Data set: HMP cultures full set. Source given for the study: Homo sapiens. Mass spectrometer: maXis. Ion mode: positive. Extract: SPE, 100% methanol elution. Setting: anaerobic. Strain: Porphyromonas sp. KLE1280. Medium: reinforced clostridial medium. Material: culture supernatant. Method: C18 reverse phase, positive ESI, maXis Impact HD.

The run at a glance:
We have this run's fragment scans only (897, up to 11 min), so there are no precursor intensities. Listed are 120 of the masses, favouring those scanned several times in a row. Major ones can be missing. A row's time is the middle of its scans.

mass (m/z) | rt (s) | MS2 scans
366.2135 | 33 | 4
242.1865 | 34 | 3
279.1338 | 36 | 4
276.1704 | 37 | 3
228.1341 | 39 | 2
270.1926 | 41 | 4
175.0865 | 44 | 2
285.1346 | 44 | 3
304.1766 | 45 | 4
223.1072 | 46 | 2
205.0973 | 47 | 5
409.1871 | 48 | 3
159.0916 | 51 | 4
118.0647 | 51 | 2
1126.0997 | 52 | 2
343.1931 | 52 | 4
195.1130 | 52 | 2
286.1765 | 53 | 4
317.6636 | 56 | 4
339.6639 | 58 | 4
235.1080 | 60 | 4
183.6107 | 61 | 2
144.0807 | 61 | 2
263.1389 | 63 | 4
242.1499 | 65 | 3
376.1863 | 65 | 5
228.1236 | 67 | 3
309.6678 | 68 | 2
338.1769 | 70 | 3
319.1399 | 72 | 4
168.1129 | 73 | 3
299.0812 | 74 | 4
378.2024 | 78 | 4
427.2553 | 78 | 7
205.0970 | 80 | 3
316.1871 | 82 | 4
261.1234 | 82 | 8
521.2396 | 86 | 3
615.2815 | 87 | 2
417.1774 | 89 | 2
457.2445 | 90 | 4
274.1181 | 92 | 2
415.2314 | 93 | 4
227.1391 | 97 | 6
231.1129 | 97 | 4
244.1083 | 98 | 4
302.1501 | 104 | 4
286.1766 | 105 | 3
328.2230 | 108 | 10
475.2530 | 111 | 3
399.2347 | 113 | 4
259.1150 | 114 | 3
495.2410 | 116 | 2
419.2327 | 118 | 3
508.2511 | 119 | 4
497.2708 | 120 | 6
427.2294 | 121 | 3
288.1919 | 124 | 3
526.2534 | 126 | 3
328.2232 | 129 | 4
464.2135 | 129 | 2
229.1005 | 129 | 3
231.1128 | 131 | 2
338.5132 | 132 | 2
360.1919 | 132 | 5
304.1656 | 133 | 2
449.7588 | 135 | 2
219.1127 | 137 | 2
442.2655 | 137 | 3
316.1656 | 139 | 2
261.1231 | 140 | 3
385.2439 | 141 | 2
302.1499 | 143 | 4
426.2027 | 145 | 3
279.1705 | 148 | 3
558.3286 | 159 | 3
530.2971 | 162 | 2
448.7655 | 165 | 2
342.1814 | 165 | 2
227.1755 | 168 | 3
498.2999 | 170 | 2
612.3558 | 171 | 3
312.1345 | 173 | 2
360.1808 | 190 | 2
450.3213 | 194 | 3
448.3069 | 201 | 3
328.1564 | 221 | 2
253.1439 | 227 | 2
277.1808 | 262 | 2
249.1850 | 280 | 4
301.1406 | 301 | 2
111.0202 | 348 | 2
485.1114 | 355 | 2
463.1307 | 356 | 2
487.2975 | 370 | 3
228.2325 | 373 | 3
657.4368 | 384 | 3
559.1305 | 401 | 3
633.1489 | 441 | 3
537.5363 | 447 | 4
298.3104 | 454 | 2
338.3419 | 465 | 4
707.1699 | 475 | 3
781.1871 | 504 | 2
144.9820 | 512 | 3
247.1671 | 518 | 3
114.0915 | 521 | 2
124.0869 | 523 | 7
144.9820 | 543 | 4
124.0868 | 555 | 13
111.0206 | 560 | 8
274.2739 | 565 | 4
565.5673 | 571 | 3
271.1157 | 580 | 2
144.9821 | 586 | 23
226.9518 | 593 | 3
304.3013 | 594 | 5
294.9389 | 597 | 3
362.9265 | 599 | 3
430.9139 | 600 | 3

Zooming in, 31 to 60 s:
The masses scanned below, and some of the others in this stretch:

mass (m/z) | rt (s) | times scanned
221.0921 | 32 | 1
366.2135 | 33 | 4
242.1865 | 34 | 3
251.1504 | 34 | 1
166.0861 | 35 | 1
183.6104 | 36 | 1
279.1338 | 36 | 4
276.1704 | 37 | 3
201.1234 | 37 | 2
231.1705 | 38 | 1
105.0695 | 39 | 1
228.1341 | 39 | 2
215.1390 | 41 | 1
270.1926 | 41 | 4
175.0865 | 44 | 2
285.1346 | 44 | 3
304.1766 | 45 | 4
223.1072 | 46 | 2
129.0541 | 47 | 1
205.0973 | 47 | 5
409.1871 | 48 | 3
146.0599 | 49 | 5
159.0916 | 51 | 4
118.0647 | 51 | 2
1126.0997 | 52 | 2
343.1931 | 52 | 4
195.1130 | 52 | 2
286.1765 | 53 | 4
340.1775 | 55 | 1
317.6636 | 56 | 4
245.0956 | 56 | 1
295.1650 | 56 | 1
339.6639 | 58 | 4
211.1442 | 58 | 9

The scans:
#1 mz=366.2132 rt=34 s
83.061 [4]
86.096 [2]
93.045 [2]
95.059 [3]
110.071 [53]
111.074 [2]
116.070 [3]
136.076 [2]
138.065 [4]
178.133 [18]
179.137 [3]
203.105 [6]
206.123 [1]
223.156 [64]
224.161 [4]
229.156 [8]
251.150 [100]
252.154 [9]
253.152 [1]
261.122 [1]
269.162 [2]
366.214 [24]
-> [M+H]+ of C17H27N5O4; a weak lead is CC(C)CC(N)C(=O)NC(Cc1cnc[nH]1)C(=O)N1CCCC1C(=O)O or something close to it.
Candidates for C17H27N5O4 [M+H]+, with the chance of each:
CC(C)CC(N)C(=O)NC(Cc1cnc[nH]1)C(=O)N1CCCC1C(=O)O (0.39)
CCC(C)C(N)C(=O)NC(Cc1cnc[nH]1)C(=O)N1CCCC1C(=O)O (0.17)
not listed (0.44)
Peak formulas, by exact mass:
m/z 366.214 precursor
m/z 251.150 C12H19N4O2+ loss of C5H9NO2
m/z 223.156 C11H19N4O+ loss of C6H9NO3
m/z 203.105 C13H15O2+ loss of C4H13N5O2
m/z 178.133 C10H16N3+ loss of C7H12N2O4
m/z 138.065 C6H8N3O+
m/z 110.071 C5H8N3+

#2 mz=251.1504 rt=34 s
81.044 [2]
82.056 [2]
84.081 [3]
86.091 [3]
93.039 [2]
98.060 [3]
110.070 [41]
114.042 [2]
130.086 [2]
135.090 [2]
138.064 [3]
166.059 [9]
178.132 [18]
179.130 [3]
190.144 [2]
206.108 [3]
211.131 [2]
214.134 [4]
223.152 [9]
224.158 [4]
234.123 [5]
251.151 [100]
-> Ion formula probably C12H19N4O2+. Likely class: Carboxylic acids and derivatives. May be an in-source fragment.
Peak formulas, by exact mass:
m/z 251.151 precursor
m/z 234.123 C12H16N3O2+ loss of NH3
m/z 166.059 C7H8N3O2+ loss of C5H11N
m/z 130.086 C6H12NO2+ loss of C6H7N3
m/z 110.070 C5H8N3+ loss of C7H11NO2
m/z 98.060 C5H8NO+ loss of C7H11N3O
m/z 84.081 C5H10N+ loss of C7H9N3O2
m/z 81.044 C4H5N2+ loss of C8H14N2O2

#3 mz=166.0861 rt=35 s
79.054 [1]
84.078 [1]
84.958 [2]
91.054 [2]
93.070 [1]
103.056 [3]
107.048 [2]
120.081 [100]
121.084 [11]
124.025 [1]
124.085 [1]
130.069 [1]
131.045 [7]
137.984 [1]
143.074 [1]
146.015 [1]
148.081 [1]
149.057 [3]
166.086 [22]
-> Ion formula probably C9H12NO2+. This scan alone may not settle the call.
Peak formulas, by exact mass:
m/z 166.086 precursor
m/z 120.081 C8H10N+ loss of CH2O2

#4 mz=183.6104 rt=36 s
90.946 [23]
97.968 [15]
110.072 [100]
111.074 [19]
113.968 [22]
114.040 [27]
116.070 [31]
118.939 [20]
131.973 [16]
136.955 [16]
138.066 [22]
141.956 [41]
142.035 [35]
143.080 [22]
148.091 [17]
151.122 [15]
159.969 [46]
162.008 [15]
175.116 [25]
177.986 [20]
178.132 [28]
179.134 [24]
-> No confident formula. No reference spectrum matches.

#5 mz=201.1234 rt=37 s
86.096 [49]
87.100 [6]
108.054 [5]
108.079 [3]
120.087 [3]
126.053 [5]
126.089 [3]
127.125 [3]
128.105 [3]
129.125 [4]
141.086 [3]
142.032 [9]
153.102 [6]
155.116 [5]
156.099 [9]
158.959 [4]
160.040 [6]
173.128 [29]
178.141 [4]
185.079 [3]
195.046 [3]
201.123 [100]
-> Ion C9H17N2O3+, likely [M+H]+ of C9H16N2O3; structure open.
Candidates, with the chance of each:
CC(C)CC1N=C(O)C(CO)N=C1O as [M+H]+ (0.14)
Serylleucine, CC(C)CC(NC(=O)C(N)CO)C(=O)O as [M+H-H2O]+ (0.04)
not listed (0.82)
Peak formulas, by exact mass:
m/z 201.123 precursor
m/z 173.128 C8H17N2O2+ loss of CO
m/z 155.116 C8H15N2O+ loss of CH2O2
m/z 153.102 C8H13N2O+ loss of CH4O2
m/z 86.096 C5H12N+ loss of C4H5NO3

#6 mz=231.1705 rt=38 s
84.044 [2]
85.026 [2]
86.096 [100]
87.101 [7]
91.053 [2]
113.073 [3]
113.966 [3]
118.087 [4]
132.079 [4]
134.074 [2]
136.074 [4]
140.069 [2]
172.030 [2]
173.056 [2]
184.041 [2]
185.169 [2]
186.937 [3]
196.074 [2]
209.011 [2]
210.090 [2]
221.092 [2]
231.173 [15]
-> Ion C11H23N2O3+, likely [M+H]+ of C11H22N2O3; structure open. This scan alone may not settle the call.
Peak formulas, by exact mass:
m/z 86.096 C5H12N+ loss of C6H11NO3

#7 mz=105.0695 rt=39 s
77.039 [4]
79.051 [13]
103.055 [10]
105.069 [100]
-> Ion formula C8H9+; adduct and structure open.

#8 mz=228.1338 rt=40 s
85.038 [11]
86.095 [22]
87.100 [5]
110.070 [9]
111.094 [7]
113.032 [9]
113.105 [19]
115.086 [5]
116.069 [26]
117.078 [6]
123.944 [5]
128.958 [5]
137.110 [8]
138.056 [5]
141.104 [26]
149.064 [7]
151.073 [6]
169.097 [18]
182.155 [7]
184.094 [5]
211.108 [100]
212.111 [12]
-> Ion formula C10H18N3O3+; adduct and structure open. Likely class: Carboxylic acids and derivatives. This scan alone may not settle the call.
Candidates for C10H17N3O3 [M+H]+, with the chance of each:
CC(C)CC1NC(=O)C(CC(N)=O)NC1=O (0.16)
Cordycedipeptide A, CCC(C)C1NC(=O)C(CC(N)=O)NC1=O (0.13)
not listed (0.71)
Peak formulas, by exact mass:
m/z 211.108 C10H15N2O3+ loss of NH3
m/z 169.097 C8H13N2O2+ loss of C2H5NO
m/z 138.056 C7H8NO2+ loss of C3H10N2O
m/z 115.086 C5H11N2O+ loss of C5H7NO2
m/z 110.070 C5H8N3+ loss of C5H10O3
m/z 86.095 C5H12N+ loss of C5H6N2O3
m/z 85.038 C3H5N2O+ loss of C7H13NO2

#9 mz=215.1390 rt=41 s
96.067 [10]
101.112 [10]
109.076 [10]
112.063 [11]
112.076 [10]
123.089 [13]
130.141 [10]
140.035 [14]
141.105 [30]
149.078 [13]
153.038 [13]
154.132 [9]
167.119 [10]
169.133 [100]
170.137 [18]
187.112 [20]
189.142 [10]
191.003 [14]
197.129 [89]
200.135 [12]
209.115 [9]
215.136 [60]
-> Neutral losses: CH2O2 to 169.133. Tentative formulas, best first: C10H19N2O3+ 0.85. If right, neutral C10H18N2O3, [M+H]+. If C10H19N2O3+: fragments: 197.129 C10H17N2O2+, 169.133 C9H17N2O+, 112.076 C6H10NO+, 109.076 C6H9N2+. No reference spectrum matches.

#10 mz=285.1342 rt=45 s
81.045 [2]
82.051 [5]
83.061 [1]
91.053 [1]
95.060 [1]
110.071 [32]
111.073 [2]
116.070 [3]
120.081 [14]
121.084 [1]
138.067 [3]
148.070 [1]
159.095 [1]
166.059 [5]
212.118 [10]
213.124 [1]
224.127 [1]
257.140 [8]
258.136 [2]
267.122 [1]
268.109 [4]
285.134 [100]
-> [M+H]+ of C15H16N4O2; a weak lead is CYCLO(-HIS-PHE), O=C1NC(Cc2cnc[nH]2)C(=O)NC1Cc1ccccc1 or something close to it. Likely class: Carboxylic acids and derivatives.
Peak formulas, by exact mass:
m/z 285.134 precursor
m/z 268.109 C15H14N3O2+ loss of NH3
m/z 257.140 C14H17N4O+ loss of CO
m/z 212.118 C13H14N3+ loss of C2H3NO2
m/z 120.081 C8H10N+ loss of C7H7N3O2
m/z 116.070 C5H10NO2+ loss of C10H7N3
m/z 110.071 C5H8N3+ loss of C10H9NO2
m/z 81.045 C4H5N2+

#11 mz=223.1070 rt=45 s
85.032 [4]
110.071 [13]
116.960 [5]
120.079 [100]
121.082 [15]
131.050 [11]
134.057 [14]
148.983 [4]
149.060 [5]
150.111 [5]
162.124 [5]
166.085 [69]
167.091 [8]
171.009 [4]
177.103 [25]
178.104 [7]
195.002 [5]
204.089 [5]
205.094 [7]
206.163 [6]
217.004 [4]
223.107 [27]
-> [M+H]+ of C11H14N2O3; probably Glycyl-phenylalanine, NCC(=O)NC(Cc1ccccc1)C(=O)O or a near isomer. Likely class: Carboxylic acids and derivatives.
Peak formulas, by exact mass:
m/z 223.107 precursor
m/z 177.103 C10H13N2O+ loss of CH2O2
m/z 166.085 C9H12NO2+ loss of C2H3NO
m/z 149.060 C9H9O2+ loss of C2H6N2O
m/z 131.050 C9H7O+ loss of C2H8N2O2
m/z 120.079 C8H10N+ loss of C3H5NO3

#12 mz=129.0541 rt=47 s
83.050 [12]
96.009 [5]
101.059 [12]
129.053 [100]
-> Ion C6H9O3+, likely [M+H]+ of C6H8O3; structure open.
Candidates for C6H8O3 [M+H]+, with the chance of each:
Sotolon, CC1=C(O)C(=O)OC1C (0.35)
3-ethyl-1,4-dioxin-2-one, CCC1OC=COC1=O (0.11)
5-ethenyl-1,4-dioxan-2-one, C=CC1COC(=O)CO1 (0.04)
not listed (0.50)
Peak formulas, by exact mass:
m/z 129.053 precursor
m/z 101.059 C5H9O2+ loss of CO
m/z 83.050 C5H7O+ loss of CH2O2

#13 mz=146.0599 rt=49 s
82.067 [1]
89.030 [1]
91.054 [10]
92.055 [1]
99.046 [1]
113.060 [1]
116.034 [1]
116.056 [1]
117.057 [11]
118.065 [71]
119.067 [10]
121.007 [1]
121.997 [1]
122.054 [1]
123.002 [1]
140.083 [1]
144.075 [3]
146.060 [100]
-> Ion formula C9H8NO+; adduct and structure open. This scan alone may not settle the call.
Peak formulas, by exact mass:
m/z 146.060 precursor
m/z 118.065 C8H8N+ loss of CO
m/z 117.057 C8H7N+•
m/z 91.054 C7H7+ loss of C2HNO

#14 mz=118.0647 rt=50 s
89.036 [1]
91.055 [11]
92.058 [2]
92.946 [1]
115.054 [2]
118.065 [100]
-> Ion formula C8H8N+; adduct and structure open. This scan alone may not settle the call.

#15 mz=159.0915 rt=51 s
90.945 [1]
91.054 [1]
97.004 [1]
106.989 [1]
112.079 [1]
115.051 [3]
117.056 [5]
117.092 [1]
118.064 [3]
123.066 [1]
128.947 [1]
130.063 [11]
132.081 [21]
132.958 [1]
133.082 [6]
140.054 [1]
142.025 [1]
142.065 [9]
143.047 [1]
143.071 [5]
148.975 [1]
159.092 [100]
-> Ion C10H11N2+, likely [M+H]+ of C10H10N2; structure open. Likely class: Indoles and derivatives. This scan alone may not settle the call.
Candidates for C10H10N2 [M+H]+, with the chance of each:
1,2,3,4-tetrahydropyrrolo[2,3-b]indole, c1ccc2c3c([nH]c2c1)NCC3 (0.35)
3-(aziridin-2-yl)-1H-indole, c1ccc2c(C3CN3)c[nH]c2c1 (0.09)
2-(1H-indol-3-yl)ethanimine, N=CCc1c[nH]c2ccccc12 (0.06)
not listed (0.50)
Peak formulas, by exact mass:
m/z 159.092 precursor
m/z 142.065 C10H8N+ loss of NH3
m/z 132.081 C9H10N+ loss of HCN
m/z 118.064 C8H8N+ loss of C2H3N
m/z 117.056 C8H7N+•
m/z 91.054 C7H7+ loss of C3H4N2

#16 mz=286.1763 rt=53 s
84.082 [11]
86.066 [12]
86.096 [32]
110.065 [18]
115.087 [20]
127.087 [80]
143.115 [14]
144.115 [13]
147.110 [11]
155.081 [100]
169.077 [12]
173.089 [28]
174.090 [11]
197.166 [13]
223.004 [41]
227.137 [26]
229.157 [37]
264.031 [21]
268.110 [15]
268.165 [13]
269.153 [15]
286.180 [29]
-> Ion C13H24N3O4+, likely [M+H]+ of C13H23N3O4; structure open.
Candidates for C13H23N3O4 [M+H]+, with the chance of each:
Gly-Pro-Leu, CC(C)CC(NC(=O)C1CCCN1C(=O)CN)C(=O)O (0.12)
not listed (0.88)
Peak formulas, by exact mass:
m/z 268.165 C13H22N3O3+ loss of H2O
m/z 227.137 C11H19N2O3+ loss of C2H5NO
m/z 197.166 C11H21N2O+ loss of C2H3NO3
m/z 155.081 C7H11N2O2+ loss of C6H13NO2
m/z 127.087 C6H11N2O+ loss of C7H13NO3
m/z 115.087 C5H11N2O+ loss of C8H13NO3
m/z 86.096 C5H12N+
m/z 84.082 C5H10N+

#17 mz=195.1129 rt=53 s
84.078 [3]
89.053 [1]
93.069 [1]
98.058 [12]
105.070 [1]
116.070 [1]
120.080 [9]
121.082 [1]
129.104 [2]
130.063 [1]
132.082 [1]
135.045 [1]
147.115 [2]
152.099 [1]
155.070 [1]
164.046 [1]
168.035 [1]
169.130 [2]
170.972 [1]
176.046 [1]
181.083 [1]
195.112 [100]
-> Ion formula probably C10H15N2O2+.

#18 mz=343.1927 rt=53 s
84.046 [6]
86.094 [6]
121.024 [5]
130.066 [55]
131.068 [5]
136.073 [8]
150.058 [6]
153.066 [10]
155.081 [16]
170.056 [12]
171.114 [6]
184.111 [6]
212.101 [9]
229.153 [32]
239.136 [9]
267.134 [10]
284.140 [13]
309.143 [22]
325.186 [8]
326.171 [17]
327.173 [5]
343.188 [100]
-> Fragments with one fitting formula: 130.066 C9H8N+. No confident formula. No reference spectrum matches.

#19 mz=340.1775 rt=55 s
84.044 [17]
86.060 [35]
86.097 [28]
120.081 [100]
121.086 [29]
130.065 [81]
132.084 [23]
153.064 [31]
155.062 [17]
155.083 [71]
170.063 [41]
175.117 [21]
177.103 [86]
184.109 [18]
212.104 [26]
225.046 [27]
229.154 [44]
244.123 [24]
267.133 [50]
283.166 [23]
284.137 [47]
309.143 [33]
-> Tentatively Alogliptin, Cn1c(=O)cc(N2CCCC(N)C2)n(Cc2ccccc2C#N)c1=O (C18H21N5O2, [M+H]+). This scan alone may not settle the call.
Candidates for C18H21N5O2 [M+H]+, with the chance of each:
Alogliptin, Cn1c(=O)cc(N2CCCC(N)C2)n(Cc2ccccc2C#N)c1=O (0.54)
not listed (0.46)
Peak formulas, by exact mass:
m/z 284.137 C16H18N3O2+ loss of C2H4N2
m/z 283.166 C17H21N3O+•
m/z 212.104 C12H12N4+•
m/z 177.103 C10H13N2O+ loss of C8H9N3O
m/z 153.064 C5H7N5O+•
m/z 130.065 C9H8N+
m/z 120.081 C8H10N+
m/z 86.097 C5H12N+
m/z 86.060 C4H8NO+
m/z 84.044 C4H6NO+

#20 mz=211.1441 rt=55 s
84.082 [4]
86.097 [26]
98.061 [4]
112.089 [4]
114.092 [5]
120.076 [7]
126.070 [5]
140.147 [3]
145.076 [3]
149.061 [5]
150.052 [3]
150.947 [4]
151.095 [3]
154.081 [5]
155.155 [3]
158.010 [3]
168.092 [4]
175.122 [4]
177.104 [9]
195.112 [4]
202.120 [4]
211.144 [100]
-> Ion C11H19N2O2+, likely [M+H]+ of C11H18N2O2; structure open.

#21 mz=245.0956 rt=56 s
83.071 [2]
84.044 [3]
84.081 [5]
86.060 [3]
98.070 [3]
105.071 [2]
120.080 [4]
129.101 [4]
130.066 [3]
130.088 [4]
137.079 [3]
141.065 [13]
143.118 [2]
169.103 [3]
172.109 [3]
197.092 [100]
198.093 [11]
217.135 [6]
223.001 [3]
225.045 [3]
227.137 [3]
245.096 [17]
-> [M+H]+ of C10H16N2O3S; a weak lead is CSCCC1NC(=O)C2CC(O)CN2C1=O or something close to it.
Peak formulas, by exact mass:
m/z 245.096 precursor
m/z 197.092 C9H13N2O3+ loss of CH4S
m/z 141.065 C6H9N2O2+ loss of C4H8OS
m/z 84.081 C5H10N+ loss of C5H7NO3S

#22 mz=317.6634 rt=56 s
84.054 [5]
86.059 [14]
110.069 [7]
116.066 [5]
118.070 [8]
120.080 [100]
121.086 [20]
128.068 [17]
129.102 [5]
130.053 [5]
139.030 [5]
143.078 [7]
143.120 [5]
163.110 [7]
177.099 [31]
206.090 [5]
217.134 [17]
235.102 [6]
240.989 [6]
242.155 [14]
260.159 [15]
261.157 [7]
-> Fragments with one fitting formula: 86.059 C4H8NO+, 84.054 C3H6N3+. No confident formula. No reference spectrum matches.

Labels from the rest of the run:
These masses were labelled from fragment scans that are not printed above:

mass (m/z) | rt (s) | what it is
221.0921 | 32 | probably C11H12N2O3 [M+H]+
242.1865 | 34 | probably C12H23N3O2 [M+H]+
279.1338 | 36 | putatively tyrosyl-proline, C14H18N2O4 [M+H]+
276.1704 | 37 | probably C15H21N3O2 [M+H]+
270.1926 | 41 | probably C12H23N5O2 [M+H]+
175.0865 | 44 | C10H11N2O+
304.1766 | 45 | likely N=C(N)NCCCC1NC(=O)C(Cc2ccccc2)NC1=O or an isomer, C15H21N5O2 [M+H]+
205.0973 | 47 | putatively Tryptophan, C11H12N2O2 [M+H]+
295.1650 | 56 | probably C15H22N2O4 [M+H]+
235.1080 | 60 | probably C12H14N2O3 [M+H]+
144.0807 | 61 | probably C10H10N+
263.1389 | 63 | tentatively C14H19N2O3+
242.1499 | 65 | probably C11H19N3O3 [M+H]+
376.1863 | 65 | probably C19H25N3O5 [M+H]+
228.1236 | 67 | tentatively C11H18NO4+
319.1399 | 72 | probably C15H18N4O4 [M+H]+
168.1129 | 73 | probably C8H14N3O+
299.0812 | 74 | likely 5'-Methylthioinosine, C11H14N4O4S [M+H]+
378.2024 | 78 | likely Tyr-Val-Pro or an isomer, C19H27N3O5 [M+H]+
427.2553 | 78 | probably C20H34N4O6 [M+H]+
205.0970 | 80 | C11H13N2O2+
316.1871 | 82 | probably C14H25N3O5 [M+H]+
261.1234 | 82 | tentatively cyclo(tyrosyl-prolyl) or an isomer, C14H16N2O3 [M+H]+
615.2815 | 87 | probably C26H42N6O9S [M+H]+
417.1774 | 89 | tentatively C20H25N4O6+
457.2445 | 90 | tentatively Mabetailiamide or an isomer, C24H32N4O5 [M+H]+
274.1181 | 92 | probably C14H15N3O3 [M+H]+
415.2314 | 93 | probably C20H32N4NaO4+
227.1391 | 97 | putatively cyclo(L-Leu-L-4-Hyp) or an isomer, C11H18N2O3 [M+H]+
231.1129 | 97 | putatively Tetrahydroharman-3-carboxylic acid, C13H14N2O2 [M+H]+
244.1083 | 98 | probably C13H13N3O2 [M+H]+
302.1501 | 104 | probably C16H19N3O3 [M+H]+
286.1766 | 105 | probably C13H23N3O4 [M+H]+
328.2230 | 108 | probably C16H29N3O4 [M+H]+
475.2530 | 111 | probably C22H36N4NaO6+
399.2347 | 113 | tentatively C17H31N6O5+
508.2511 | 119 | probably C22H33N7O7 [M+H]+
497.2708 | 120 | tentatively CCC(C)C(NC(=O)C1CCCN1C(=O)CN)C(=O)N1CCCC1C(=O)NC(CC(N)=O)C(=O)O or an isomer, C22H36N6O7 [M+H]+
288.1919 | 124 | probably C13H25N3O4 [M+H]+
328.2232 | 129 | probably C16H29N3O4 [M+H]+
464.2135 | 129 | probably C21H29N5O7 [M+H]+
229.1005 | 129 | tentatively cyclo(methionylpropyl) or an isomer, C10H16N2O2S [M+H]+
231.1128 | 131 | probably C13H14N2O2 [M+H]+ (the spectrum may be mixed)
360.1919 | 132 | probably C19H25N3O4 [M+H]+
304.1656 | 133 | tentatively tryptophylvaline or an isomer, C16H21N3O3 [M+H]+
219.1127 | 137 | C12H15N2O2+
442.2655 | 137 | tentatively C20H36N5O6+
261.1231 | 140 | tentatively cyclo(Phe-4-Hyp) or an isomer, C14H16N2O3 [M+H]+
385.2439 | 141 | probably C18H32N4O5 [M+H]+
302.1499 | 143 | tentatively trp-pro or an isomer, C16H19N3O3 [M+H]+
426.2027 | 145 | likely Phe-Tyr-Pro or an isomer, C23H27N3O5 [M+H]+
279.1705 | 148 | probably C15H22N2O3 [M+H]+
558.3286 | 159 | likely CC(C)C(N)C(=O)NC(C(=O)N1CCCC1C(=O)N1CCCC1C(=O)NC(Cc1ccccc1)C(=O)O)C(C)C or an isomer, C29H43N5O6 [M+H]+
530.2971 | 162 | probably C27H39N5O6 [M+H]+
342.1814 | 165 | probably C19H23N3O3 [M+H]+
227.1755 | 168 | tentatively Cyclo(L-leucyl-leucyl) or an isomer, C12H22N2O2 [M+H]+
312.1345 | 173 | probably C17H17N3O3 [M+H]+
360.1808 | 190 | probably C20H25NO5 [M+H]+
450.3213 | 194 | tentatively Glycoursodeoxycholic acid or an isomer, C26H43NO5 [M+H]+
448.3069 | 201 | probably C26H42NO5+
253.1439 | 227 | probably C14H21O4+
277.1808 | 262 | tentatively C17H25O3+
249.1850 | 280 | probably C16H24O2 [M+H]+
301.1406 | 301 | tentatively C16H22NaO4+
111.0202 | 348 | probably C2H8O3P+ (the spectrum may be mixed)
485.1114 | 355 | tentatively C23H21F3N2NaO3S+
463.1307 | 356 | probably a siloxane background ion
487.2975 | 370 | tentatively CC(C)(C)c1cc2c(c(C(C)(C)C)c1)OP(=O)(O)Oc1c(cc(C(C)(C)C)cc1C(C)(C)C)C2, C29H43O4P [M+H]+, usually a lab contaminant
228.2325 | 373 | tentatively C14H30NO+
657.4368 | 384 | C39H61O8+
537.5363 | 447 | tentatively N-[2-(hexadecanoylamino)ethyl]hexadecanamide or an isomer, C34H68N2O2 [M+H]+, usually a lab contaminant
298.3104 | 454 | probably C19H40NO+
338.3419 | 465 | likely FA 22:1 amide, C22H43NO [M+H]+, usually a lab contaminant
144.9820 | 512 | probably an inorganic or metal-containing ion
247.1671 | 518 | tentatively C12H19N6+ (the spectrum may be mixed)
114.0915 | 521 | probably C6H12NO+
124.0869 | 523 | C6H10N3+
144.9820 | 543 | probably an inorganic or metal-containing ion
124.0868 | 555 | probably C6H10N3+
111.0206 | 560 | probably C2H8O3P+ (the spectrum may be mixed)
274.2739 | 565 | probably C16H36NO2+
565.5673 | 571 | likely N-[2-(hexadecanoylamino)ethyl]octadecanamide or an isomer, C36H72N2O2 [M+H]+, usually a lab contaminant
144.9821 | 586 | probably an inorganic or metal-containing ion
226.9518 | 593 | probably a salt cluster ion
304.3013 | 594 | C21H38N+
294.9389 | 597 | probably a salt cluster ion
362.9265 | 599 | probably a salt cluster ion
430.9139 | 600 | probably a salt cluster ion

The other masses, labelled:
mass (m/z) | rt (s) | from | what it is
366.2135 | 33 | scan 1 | tentatively CC(C)CC(N)C(=O)NC(Cc1cnc[nH]1)C(=O)N1CCCC1C(=O)O or an isomer, C17H27N5O4 [M+H]+
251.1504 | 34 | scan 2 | tentatively C12H19N4O2+
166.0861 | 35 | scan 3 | tentatively C9H12NO2+
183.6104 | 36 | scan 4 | unknown
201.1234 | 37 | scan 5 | probably C9H16N2O3 [M+H]+
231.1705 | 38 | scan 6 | probably C11H22N2O3 [M+H]+
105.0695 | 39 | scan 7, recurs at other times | probably C8H9+ (perhaps background, or a peak's tail)
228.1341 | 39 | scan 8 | probably C10H18N3O3+
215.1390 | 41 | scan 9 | unknown
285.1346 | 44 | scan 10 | tentatively CYCLO(-HIS-PHE) or an isomer, C15H16N4O2 [M+H]+
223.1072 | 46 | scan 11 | likely Glycyl-phenylalanine or an isomer, C11H14N2O3 [M+H]+
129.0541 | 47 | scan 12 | probably C6H8O3 [M+H]+
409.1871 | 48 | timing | probably [2M+H]+ of the molecule that gives 205.0973 (putatively Tryptophan)
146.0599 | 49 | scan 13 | probably C9H8NO+
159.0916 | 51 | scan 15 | probably C10H10N2 [M+H]+
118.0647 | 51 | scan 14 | probably C8H8N+
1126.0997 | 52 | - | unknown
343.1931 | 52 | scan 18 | unknown
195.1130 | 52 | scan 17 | tentatively C10H15N2O2+
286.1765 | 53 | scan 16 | probably C13H23N3O4 [M+H]+
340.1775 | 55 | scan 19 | tentatively Alogliptin, C18H21N5O2 [M+H]+
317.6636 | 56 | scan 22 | unknown
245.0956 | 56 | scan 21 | tentatively CSCCC1NC(=O)C2CC(O)CN2C1=O or an isomer, C10H16N2O3S [M+H]+
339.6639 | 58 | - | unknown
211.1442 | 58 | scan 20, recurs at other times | probably C11H18N2O2 [M+H]+ (perhaps background, or a peak's tail)
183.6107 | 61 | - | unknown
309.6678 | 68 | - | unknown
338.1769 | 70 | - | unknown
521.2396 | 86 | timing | probably [2M+H]+ of the molecule that gives 261.1234 (tentatively cyclo(tyrosyl-prolyl) or an isomer)
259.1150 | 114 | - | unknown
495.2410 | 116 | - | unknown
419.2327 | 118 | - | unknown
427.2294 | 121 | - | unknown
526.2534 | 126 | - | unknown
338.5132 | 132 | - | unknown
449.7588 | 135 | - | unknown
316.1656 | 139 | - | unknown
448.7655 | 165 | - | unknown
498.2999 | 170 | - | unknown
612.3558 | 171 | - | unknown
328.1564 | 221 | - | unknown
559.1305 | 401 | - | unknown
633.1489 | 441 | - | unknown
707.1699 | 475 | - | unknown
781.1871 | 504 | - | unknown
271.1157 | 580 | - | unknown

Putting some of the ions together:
- At 47 s, 2 masses probably come from one molecule, putatively Tryptophan (C11H12N2O2): 205.0973 [M+H]+ and 409.1871 [2M+H]+.
- At 82 s, 2 masses probably come from one molecule, tentatively cyclo(tyrosyl-prolyl) or an isomer (C14H16N2O3): 261.1234 [M+H]+ and 521.2396 [2M+H]+.